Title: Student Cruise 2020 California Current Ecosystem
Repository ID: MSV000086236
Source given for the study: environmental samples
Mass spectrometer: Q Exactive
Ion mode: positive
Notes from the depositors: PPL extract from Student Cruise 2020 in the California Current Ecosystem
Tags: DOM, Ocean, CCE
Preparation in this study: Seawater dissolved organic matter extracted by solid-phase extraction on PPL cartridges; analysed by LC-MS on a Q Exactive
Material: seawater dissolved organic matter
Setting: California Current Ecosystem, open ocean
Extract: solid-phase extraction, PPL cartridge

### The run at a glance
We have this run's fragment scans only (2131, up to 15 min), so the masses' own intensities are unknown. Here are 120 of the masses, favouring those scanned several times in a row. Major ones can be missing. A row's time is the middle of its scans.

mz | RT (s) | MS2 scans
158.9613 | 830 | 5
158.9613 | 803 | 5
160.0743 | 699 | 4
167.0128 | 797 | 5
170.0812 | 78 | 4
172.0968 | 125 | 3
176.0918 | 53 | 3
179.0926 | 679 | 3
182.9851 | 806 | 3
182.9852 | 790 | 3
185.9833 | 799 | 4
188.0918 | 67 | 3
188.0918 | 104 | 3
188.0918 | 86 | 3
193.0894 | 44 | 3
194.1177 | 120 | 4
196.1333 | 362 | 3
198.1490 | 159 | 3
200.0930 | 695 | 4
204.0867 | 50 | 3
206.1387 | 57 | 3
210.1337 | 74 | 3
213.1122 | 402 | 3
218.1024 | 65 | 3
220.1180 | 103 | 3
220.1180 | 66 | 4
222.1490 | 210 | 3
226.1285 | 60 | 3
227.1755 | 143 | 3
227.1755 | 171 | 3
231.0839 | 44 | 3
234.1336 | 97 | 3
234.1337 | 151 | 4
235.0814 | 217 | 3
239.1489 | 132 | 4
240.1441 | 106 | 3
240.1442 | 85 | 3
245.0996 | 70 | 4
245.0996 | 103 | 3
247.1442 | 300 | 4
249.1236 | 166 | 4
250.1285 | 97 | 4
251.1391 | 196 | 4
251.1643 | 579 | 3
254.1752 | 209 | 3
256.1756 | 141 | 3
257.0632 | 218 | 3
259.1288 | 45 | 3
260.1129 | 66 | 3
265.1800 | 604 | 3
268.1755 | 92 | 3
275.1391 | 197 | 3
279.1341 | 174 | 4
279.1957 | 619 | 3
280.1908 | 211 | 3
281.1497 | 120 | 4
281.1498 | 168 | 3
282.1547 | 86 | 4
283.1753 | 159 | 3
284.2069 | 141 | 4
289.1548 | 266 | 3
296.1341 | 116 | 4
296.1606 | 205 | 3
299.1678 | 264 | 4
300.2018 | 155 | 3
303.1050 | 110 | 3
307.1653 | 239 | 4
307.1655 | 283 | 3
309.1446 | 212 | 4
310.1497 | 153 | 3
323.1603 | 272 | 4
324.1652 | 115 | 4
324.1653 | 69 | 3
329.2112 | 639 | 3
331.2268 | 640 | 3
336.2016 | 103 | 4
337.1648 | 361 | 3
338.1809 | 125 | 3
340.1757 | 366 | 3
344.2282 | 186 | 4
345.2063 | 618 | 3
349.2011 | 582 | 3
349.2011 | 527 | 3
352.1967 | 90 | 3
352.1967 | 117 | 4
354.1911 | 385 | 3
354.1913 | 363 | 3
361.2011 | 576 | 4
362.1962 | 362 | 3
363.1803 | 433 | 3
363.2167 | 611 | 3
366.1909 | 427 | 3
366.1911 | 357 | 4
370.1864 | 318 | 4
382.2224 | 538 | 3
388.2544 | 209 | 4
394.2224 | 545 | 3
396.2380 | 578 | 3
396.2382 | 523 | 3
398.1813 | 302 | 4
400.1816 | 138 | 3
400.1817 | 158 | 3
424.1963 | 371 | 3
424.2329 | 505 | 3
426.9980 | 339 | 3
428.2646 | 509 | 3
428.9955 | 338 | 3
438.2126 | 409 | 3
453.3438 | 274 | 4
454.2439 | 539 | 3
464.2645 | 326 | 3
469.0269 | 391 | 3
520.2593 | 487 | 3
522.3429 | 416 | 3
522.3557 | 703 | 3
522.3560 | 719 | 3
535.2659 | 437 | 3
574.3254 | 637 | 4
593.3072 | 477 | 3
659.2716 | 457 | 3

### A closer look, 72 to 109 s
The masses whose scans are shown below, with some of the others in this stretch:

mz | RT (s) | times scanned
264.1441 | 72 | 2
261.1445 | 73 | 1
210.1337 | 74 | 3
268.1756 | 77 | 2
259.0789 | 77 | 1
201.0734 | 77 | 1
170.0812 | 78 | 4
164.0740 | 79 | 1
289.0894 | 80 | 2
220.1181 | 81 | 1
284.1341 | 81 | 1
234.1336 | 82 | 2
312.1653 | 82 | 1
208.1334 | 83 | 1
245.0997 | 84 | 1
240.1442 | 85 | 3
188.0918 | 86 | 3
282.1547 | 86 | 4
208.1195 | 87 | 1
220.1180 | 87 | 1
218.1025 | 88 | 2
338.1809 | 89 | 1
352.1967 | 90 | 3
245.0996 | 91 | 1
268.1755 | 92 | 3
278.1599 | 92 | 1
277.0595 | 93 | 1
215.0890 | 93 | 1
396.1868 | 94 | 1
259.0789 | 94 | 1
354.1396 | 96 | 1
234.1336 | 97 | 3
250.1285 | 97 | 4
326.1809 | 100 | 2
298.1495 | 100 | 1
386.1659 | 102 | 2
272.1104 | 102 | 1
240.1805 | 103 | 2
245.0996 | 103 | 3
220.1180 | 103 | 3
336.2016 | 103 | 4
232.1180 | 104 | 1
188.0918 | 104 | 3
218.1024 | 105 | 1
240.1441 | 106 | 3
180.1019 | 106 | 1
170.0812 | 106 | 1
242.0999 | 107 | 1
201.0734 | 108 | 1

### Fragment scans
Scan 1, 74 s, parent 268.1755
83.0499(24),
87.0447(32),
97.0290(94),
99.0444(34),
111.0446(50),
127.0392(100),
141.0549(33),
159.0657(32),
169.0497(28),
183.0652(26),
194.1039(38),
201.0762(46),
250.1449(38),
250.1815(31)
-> Tentative composition C11H26NO6+. This spectrum alone may not be enough to confirm it. Estimated probability 0.64.
Peak assignments:
- 194.1039 = C7H16NO5+ (loss of C4H10O)
- 141.0549 = C7H9O3+
- 127.0392 = C6H7O3+
- 111.0446 = C6H7O2+
- 99.0444 = C5H7O2+
- 97.0290 = C5H5O2+
- 87.0447 = C4H7O2+
- 83.0499 = C5H7O+

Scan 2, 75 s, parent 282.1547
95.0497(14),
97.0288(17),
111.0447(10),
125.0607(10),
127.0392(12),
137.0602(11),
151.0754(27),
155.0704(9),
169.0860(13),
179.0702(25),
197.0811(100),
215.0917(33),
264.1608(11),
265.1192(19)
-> Tentative composition C11H24NO7+. Estimated probability 0.76.
Peak assignments:
- 215.0917 = C10H15O5+
- 197.0811 = C10H13O4+
- 179.0702 = C10H11O3+
- 169.0860 = C9H13O3+
- 155.0704 = C8H11O3+
- 151.0754 = C9H11O2+
- 137.0602 = C8H9O2+
- 127.0392 = C6H7O3+
- 125.0607 = C7H9O2+
- 111.0447 = C6H7O2+
- 97.0288 = C5H5O2+
- 95.0497 = C6H7O+

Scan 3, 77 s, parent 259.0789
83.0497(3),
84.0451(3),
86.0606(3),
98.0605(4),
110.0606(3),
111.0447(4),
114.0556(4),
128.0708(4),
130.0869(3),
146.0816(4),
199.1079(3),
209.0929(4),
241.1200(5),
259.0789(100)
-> Ion formula C9H16NaO7+; adduct and structure open. Another ion of the same compound would help confirm this.

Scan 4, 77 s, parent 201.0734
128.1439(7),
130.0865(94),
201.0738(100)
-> Ion formula C7H14NaO5+; adduct and structure open. A better scan would help confirm this.

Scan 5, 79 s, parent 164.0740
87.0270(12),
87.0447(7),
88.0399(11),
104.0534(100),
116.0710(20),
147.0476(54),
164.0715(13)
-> Ion formula C6H14NO2S+; adduct and structure open. Estimated probability 1.00.
Peak assignments:
- 147.0476 = C6H11O2S+ (loss of NH3)
- 116.0710 = C5H10NO2+ (loss of CH4S)
- 104.0534 = C4H10NS+ (loss of C2H4O2)
- 88.0399 = C3H6NO2+ (loss of C3H8S)
- 87.0447 = C4H7O2+ (loss of C2H7NS)
- 87.0270 = C4H7S+ (loss of C2H7NO2)

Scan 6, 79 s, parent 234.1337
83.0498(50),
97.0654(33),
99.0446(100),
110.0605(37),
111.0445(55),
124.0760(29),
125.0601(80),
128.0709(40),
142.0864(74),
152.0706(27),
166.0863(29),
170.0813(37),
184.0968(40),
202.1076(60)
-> [M+H]+ of C10H19NO5; a weak lead is N-(4-hydroxy-2,5-dimethoxy-6-methyloxan-3-yl)acetamide, COC1OC(C)C(OC)C(O)C1NC(C)=O or something close to it. Estimated probability 0.51. Likely class: Organooxygen compounds.
Peak assignments:
- 202.1076 = C9H16NO4+ (loss of CH4O)
- 184.0968 = C9H14NO3+
- 170.0813 = C8H12NO3+
- 166.0863 = C9H12NO2+
- 152.0706 = C8H10NO2+
- 142.0864 = C7H12NO2+ (loss of C3H8O3)
- 128.0709 = C6H10NO2+
- 125.0601 = C7H9O2+
- 124.0760 = C7H10NO+
- 111.0445 = C6H7O2+
- 110.0605 = C6H8NO+
- 99.0446 = C5H7O2+
- 97.0654 = C6H9O+
- 83.0498 = C5H7O+

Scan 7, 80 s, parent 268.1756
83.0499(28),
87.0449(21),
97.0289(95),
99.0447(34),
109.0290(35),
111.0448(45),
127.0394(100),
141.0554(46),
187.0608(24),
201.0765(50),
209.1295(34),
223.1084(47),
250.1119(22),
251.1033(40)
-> Tentative composition C11H26NO6+. This spectrum alone may not be enough to confirm it. Estimated probability 0.65.
Peak assignments:
- 141.0554 = C7H9O3+
- 127.0394 = C6H7O3+
- 111.0448 = C6H7O2+
- 109.0290 = C6H5O2+
- 99.0447 = C5H7O2+
- 97.0289 = C5H5O2+
- 87.0449 = C4H7O2+
- 83.0499 = C5H7O+

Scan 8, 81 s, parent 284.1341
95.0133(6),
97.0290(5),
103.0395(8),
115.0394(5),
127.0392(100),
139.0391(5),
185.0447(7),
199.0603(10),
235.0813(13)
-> C10H22NO8+; most likely C10H18O8 as [M+NH4]+. No structure assigned. Estimated probability 0.99. Likely class: Organooxygen compounds.
Peak assignments:
- 235.0813 = C9H15O7+
- 199.0603 = C9H11O5+
- 185.0447 = C8H9O5+
- 139.0391 = C7H7O3+
- 127.0392 = C6H7O3+
- 115.0394 = C5H7O3+
- 103.0395 = C4H7O3+
- 97.0290 = C5H5O2+
- 95.0133 = C5H3O2+
Candidates for C10H18O8 [M+NH4]+, with the chance of each:
- COC(=O)C1(OC)CC(O)C(O)C(C(O)CO)O1 (in silico) (0.16)
- COC1(C(=O)O)CC(O)CC(C(O)C(O)CO)O1 (0.04)
- other (0.80)

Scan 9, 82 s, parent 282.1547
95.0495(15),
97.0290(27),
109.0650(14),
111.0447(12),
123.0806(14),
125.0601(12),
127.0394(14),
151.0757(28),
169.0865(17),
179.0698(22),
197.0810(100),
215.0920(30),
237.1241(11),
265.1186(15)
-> Tentative composition C11H24NO7+. Estimated probability 0.76.
Peak assignments:
- 215.0920 = C10H15O5+
- 197.0810 = C10H13O4+
- 169.0865 = C9H13O3+
- 151.0757 = C9H11O2+
- 127.0394 = C6H7O3+
- 125.0601 = C7H9O2+
- 123.0806 = C8H11O+
- 111.0447 = C6H7O2+
- 109.0650 = C7H9O+
- 97.0290 = C5H5O2+
- 95.0495 = C6H7O+

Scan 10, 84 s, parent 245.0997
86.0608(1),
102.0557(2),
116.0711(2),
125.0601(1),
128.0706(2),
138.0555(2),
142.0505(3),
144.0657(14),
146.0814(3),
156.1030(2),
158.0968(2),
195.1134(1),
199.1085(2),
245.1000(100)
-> Tentative composition C9H18NaO6+. A better scan would help confirm this.

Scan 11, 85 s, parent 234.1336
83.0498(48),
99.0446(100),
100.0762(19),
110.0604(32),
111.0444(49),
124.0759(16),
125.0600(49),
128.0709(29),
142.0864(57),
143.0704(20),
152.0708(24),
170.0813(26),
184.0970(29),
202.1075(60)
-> [M+H]+ of C10H19NO5; a weak lead is N-(4-hydroxy-2,5-dimethoxy-6-methyloxan-3-yl)acetamide, COC1OC(C)C(OC)C(O)C1NC(C)=O or something close to it. Estimated probability 0.51.
Peak assignments:
- 202.1075 = C9H16NO4+ (loss of CH4O)
- 184.0970 = C9H14NO3+
- 170.0813 = C8H12NO3+
- 152.0708 = C8H10NO2+
- 143.0704 = C7H11O3+ (loss of C3H9NO2)
- 142.0864 = C7H12NO2+ (loss of C3H8O3)
- 128.0709 = C6H10NO2+
- 125.0600 = C7H9O2+
- 124.0759 = C7H10NO+
- 111.0444 = C6H7O2+
- 110.0604 = C6H8NO+
- 100.0762 = C5H10NO+
- 99.0446 = C5H7O2+
- 83.0498 = C5H7O+

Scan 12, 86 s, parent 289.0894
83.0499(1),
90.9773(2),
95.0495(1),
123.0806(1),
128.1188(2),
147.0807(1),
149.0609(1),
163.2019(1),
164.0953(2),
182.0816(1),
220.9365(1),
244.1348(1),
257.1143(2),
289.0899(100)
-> Appears at about the same time as scan 8, and together they fit one molecule, C10H18O8, as [M+NH4]+ there and [M+Na]+ here. That would make the ion C10H18NaO8+.

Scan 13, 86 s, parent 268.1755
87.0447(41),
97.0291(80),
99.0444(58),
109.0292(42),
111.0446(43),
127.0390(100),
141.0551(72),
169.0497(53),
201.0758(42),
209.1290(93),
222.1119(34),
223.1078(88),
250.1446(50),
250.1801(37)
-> Tentative composition C11H26NO6+. This spectrum alone may not be enough to confirm it. Estimated probability 0.73.
Peak assignments:
- 141.0551 = C7H9O3+
- 127.0390 = C6H7O3+
- 111.0446 = C6H7O2+
- 109.0292 = C6H5O2+
- 99.0444 = C5H7O2+
- 97.0291 = C5H5O2+
- 87.0447 = C4H7O2+

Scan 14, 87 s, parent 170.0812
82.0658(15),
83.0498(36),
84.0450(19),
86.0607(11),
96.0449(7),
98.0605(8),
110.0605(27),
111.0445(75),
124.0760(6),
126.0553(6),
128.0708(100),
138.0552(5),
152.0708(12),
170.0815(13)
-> Ion formula C8H12NO3+; adduct and structure open. May be an in-source fragment. Estimated probability 1.00.
Peak assignments:
- 170.0815 = precursor
- 152.0708 = C8H10NO2+ (loss of H2O)
- 138.0552 = C7H8NO2+ (loss of CH4O)
- 128.0708 = C6H10NO2+ (loss of C2H2O)
- 126.0553 = C6H8NO2+ (loss of C2H4O)
- 124.0760 = C7H10NO+ (loss of CH2O2)
- 111.0445 = C6H7O2+ (loss of C2H5NO)
- 110.0605 = C6H8NO+ (loss of C2H4O2)
- 98.0605 = C5H8NO+ (loss of C3H4O2)
- 96.0449 = C5H6NO+ (loss of C3H6O2)
- 86.0607 = C4H8NO+ (loss of C4H4O2)
- 84.0450 = C4H6NO+ (loss of C4H6O2)
- 83.0498 = C5H7O+ (loss of C3H5NO2)
- 82.0658 = C5H8N+ (loss of C3H4O3)

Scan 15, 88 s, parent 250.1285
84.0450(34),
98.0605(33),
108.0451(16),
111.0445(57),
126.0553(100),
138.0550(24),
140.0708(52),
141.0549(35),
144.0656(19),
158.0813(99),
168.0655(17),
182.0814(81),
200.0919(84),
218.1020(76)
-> C10H20NO6+; most likely C10H19NO6 as [M+H]+. No structure assigned. Estimated probability 0.98. Likely class: Organooxygen compounds.
Peak assignments:
- 200.0919 = C9H14NO4+
- 182.0814 = C9H12NO3+
- 168.0655 = C8H10NO3+
- 158.0813 = C7H12NO3+ (loss of C3H8O3)
- 144.0656 = C6H10NO3+
- 141.0549 = C7H9O3+
- 140.0708 = C7H10NO2+
- 138.0550 = C7H8NO2+
- 126.0553 = C6H8NO2+
- 111.0445 = C6H7O2+
- 108.0451 = C6H6NO+
- 98.0605 = C5H8NO+
- 84.0450 = C4H6NO+

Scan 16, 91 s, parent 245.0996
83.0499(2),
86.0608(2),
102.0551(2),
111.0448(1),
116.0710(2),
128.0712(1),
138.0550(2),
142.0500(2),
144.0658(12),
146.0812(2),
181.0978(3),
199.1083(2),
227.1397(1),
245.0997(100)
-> Tentative composition C9H18NaO6+.

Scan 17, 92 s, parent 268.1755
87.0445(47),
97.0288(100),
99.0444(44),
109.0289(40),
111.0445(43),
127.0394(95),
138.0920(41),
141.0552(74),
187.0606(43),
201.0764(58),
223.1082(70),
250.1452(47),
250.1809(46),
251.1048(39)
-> Tentative composition C11H26NO6+. This spectrum alone may not be enough to confirm it. Estimated probability 0.65.
Peak assignments:
- 141.0552 = C7H9O3+
- 127.0394 = C6H7O3+
- 111.0445 = C6H7O2+
- 109.0289 = C6H5O2+
- 99.0444 = C5H7O2+
- 97.0288 = C5H5O2+
- 87.0445 = C4H7O2+

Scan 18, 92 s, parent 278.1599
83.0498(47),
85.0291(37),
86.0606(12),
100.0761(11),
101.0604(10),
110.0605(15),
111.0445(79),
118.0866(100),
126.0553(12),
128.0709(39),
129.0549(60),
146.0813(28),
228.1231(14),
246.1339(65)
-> C12H24NO6+; most likely C12H23NO6 as [M+H]+. No structure assigned. Estimated probability 0.95.
Peak assignments:
- 246.1339 = C11H20NO5+ (loss of CH4O)
- 228.1231 = C11H18NO4+
- 146.0813 = C6H12NO3+
- 129.0549 = C6H9O3+
- 128.0709 = C6H10NO2+
- 126.0553 = C6H8NO2+
- 118.0866 = C5H12NO2+
- 111.0445 = C6H7O2+
- 110.0605 = C6H8NO+
- 101.0604 = C5H9O2+
- 100.0761 = C5H10NO+
- 86.0606 = C4H8NO+
- 85.0291 = C4H5O2+
- 83.0498 = C5H7O+

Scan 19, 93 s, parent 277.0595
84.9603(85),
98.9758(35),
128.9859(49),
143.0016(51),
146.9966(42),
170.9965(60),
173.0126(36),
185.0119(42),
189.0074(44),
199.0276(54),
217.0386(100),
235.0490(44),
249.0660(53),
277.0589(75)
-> Reads as calcium adduct ion (CaC9H17O7+). Estimated probability 0.88.

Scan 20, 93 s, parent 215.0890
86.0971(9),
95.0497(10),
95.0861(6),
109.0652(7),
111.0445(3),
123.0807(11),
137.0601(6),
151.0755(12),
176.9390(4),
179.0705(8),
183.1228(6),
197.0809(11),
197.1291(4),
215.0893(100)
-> Formula: undetermined. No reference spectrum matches.

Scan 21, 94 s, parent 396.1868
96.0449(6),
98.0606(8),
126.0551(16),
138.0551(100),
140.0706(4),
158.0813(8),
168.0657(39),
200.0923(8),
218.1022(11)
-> [M+H]+ of C16H29NO10; a weak lead is COC1OC(C)C(OC2OC(CO)C(O)C(OC)C2NC(C)=O)C(O)C1O or something close to it. Estimated probability 0.50. Likely class: Organooxygen compounds.
Peak assignments:
- 218.1022 = C9H16NO5+
- 200.0923 = C9H14NO4+
- 168.0657 = C8H10NO3+
- 158.0813 = C7H12NO3+
- 140.0706 = C7H10NO2+
- 138.0551 = C7H8NO2+
- 126.0551 = C6H8NO2+
- 98.0606 = C5H8NO+
- 96.0449 = C5H6NO+

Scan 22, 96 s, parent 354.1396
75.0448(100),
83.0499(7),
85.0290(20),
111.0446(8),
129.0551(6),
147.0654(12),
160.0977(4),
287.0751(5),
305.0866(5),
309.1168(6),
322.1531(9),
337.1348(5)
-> [M+NH4]+ of C13H20O10; a weak lead is COC1OC(C)C(O)C(O)C1OC1OC(C(=O)O)=CC(O)C1O or something close to it. Estimated probability 0.50.
Peak assignments:
- 160.0977 = C7H14NO3+
- 147.0654 = C6H11O4+
- 129.0551 = C6H9O3+
- 111.0446 = C6H7O2+
- 85.0290 = C4H5O2+
- 83.0499 = C5H7O+
- 75.0448 = C3H7O2+

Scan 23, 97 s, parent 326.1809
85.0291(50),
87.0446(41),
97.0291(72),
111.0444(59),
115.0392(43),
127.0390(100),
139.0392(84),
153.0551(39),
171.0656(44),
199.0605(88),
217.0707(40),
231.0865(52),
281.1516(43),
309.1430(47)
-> Tentative composition C13H28NO8+. This spectrum alone may not be enough to confirm it. Estimated probability 0.66.
Peak assignments:
- 231.0865 = C10H15O6+
- 171.0656 = C8H11O4+
- 153.0551 = C8H9O3+
- 139.0392 = C7H7O3+
- 127.0390 = C6H7O3+
- 115.0392 = C5H7O3+
- 111.0444 = C6H7O2+
- 97.0291 = C5H5O2+
- 87.0446 = C4H7O2+
- 85.0291 = C4H5O2+

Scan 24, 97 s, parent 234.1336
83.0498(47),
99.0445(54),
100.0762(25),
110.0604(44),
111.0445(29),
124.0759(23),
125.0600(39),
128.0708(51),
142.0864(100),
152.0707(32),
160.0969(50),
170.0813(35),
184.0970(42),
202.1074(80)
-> [M+H]+ of C10H19NO5; a weak lead is N-(4-hydroxy-2,5-dimethoxy-6-methyloxan-3-yl)acetamide, COC1OC(C)C(OC)C(O)C1NC(C)=O or something close to it. Estimated probability 0.51.
Peak assignments:
- 202.1074 = C9H16NO4+ (loss of CH4O)
- 184.0970 = C9H14NO3+
- 170.0813 = C8H12NO3+
- 160.0969 = C7H14NO3+ (loss of C3H6O2)
- 152.0707 = C8H10NO2+
- 142.0864 = C7H12NO2+ (loss of C3H8O3)
- 128.0708 = C6H10NO2+
- 125.0600 = C7H9O2+
- 124.0759 = C7H10NO+
- 111.0445 = C6H7O2+
- 110.0604 = C6H8NO+
- 100.0762 = C5H10NO+
- 99.0445 = C5H7O2+
- 83.0498 = C5H7O+

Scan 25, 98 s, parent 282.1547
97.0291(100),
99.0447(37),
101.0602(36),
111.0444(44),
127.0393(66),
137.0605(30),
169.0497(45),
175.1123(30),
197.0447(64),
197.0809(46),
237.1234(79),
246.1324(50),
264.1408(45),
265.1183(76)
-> Tentative composition C11H24NO7+. Estimated probability 0.54.
Peak assignments:
- 197.0809 = C10H13O4+
- 169.0497 = C8H9O4+
- 137.0605 = C8H9O2+
- 127.0393 = C6H7O3+
- 111.0444 = C6H7O2+
- 101.0602 = C5H9O2+
- 99.0447 = C5H7O2+
- 97.0291 = C5H5O2+

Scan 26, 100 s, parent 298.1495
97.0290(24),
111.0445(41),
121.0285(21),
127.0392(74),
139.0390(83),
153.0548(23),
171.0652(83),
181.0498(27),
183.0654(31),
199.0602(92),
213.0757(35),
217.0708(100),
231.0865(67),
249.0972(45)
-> C11H24NO8+; most likely C11H20O8 as [M+NH4]+. No structure assigned. Estimated probability 0.91.
Peak assignments:
- 249.0972 = C10H17O7+
- 231.0865 = C10H15O6+
- 217.0708 = C9H13O6+
- 213.0757 = C10H13O5+
- 199.0602 = C9H11O5+
- 183.0654 = C9H11O4+
- 181.0498 = C9H9O4+
- 171.0652 = C8H11O4+
- 153.0548 = C8H9O3+
- 139.0390 = C7H7O3+
- 127.0392 = C6H7O3+
- 121.0285 = C7H5O2+
- 111.0445 = C6H7O2+
- 97.0290 = C5H5O2+

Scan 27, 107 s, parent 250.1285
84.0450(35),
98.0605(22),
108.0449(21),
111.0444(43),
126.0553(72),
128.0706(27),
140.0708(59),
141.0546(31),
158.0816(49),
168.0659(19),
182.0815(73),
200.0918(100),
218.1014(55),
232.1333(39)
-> C10H20NO6+; most likely C10H19NO6 as [M+H]+. No structure assigned. Estimated probability 0.97.
Peak assignments:
- 200.0918 = C9H14NO4+
- 182.0815 = C9H12NO3+
- 168.0659 = C8H10NO3+
- 158.0816 = C7H12NO3+ (loss of C3H8O3)
- 141.0546 = C7H9O3+
- 140.0708 = C7H10NO2+
- 128.0706 = C6H10NO2+
- 126.0553 = C6H8NO2+
- 111.0444 = C6H7O2+
- 108.0449 = C6H6NO+
- 98.0605 = C5H8NO+
- 84.0450 = C4H6NO+

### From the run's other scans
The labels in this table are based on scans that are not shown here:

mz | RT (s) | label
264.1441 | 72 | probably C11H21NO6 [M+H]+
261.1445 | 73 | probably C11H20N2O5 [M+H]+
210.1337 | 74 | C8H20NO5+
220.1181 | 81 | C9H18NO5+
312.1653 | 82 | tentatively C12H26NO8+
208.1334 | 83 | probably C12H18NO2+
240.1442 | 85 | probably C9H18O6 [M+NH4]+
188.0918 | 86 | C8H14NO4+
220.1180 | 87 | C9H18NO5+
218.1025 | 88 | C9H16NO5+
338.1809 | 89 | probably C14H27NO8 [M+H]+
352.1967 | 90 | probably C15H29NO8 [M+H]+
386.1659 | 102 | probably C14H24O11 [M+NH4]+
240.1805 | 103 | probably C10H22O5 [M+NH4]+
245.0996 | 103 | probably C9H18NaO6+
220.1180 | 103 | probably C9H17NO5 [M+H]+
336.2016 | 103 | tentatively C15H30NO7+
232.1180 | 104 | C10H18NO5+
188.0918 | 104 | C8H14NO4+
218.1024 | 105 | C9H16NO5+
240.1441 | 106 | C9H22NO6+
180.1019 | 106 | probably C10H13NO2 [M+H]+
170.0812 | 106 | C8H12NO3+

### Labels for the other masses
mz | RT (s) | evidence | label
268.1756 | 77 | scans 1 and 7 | tentatively C11H26NO6+
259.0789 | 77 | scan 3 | probably C9H16NaO7+
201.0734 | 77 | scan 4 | probably C7H14NaO5+
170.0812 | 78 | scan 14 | C8H12NO3+
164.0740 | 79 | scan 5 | C6H14NO2S+
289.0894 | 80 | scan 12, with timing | probably [M+Na]+ of the molecule that gives 284.1341 (C10H18O8)
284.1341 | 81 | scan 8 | probably C10H18O8 [M+NH4]+
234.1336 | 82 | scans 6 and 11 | tentatively N-(4-hydroxy-2,5-dimethoxy-6-methyloxan-3-yl)acetamide or an isomer, C10H19NO5 [M+H]+
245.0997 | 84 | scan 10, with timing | probably [M+Na]+ of the molecule that gives 240.1442 (C9H18O6)
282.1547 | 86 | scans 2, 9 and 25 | tentatively C11H24NO7+
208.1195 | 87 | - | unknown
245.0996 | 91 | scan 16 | tentatively C9H18NaO6+
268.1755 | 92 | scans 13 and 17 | tentatively C11H26NO6+
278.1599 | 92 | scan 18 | probably C12H23NO6 [M+H]+
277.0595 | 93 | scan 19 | probably a calcium adduct ion
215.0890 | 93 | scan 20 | unknown
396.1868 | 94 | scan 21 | tentatively COC1OC(C)C(OC2OC(CO)C(O)C(OC)C2NC(C)=O)C(O)C1O or an isomer, C16H29NO10 [M+H]+
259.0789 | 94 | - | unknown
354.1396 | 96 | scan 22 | tentatively COC1OC(C)C(O)C(O)C1OC1OC(C(=O)O)=CC(O)C1O or an isomer, C13H20O10 [M+NH4]+
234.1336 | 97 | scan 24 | tentatively N-(4-hydroxy-2,5-dimethoxy-6-methyloxan-3-yl)acetamide or an isomer, C10H19NO5 [M+H]+
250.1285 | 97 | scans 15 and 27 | probably C10H19NO6 [M+H]+
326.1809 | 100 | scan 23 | tentatively C13H28NO8+
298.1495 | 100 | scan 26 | probably C11H20O8 [M+NH4]+
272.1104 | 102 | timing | probably [M+Na]+ of the molecule that gives 250.1285 (C10H19NO6)
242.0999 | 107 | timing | probably [M+Na]+ of the molecule that gives 220.1180 (C9H17NO5)
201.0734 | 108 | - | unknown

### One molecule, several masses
- At 81 s, 2 masses probably come from one molecule, C10H18O8: 284.1341 [M+NH4]+ and 289.0894 [M+Na]+.
- At 85 s, 2 masses probably come from one molecule, C9H18O6: 240.1442 [M+NH4]+ and 245.0997 [M+Na]+.
- At 97 s, 2 masses probably come from one molecule, C10H19NO6: 250.1285 [M+H]+ and 272.1104 [M+Na]+.
- At 103 s, 2 masses probably come from one molecule, C9H17NO5: 220.1180 [M+H]+ and 242.0999 [M+Na]+.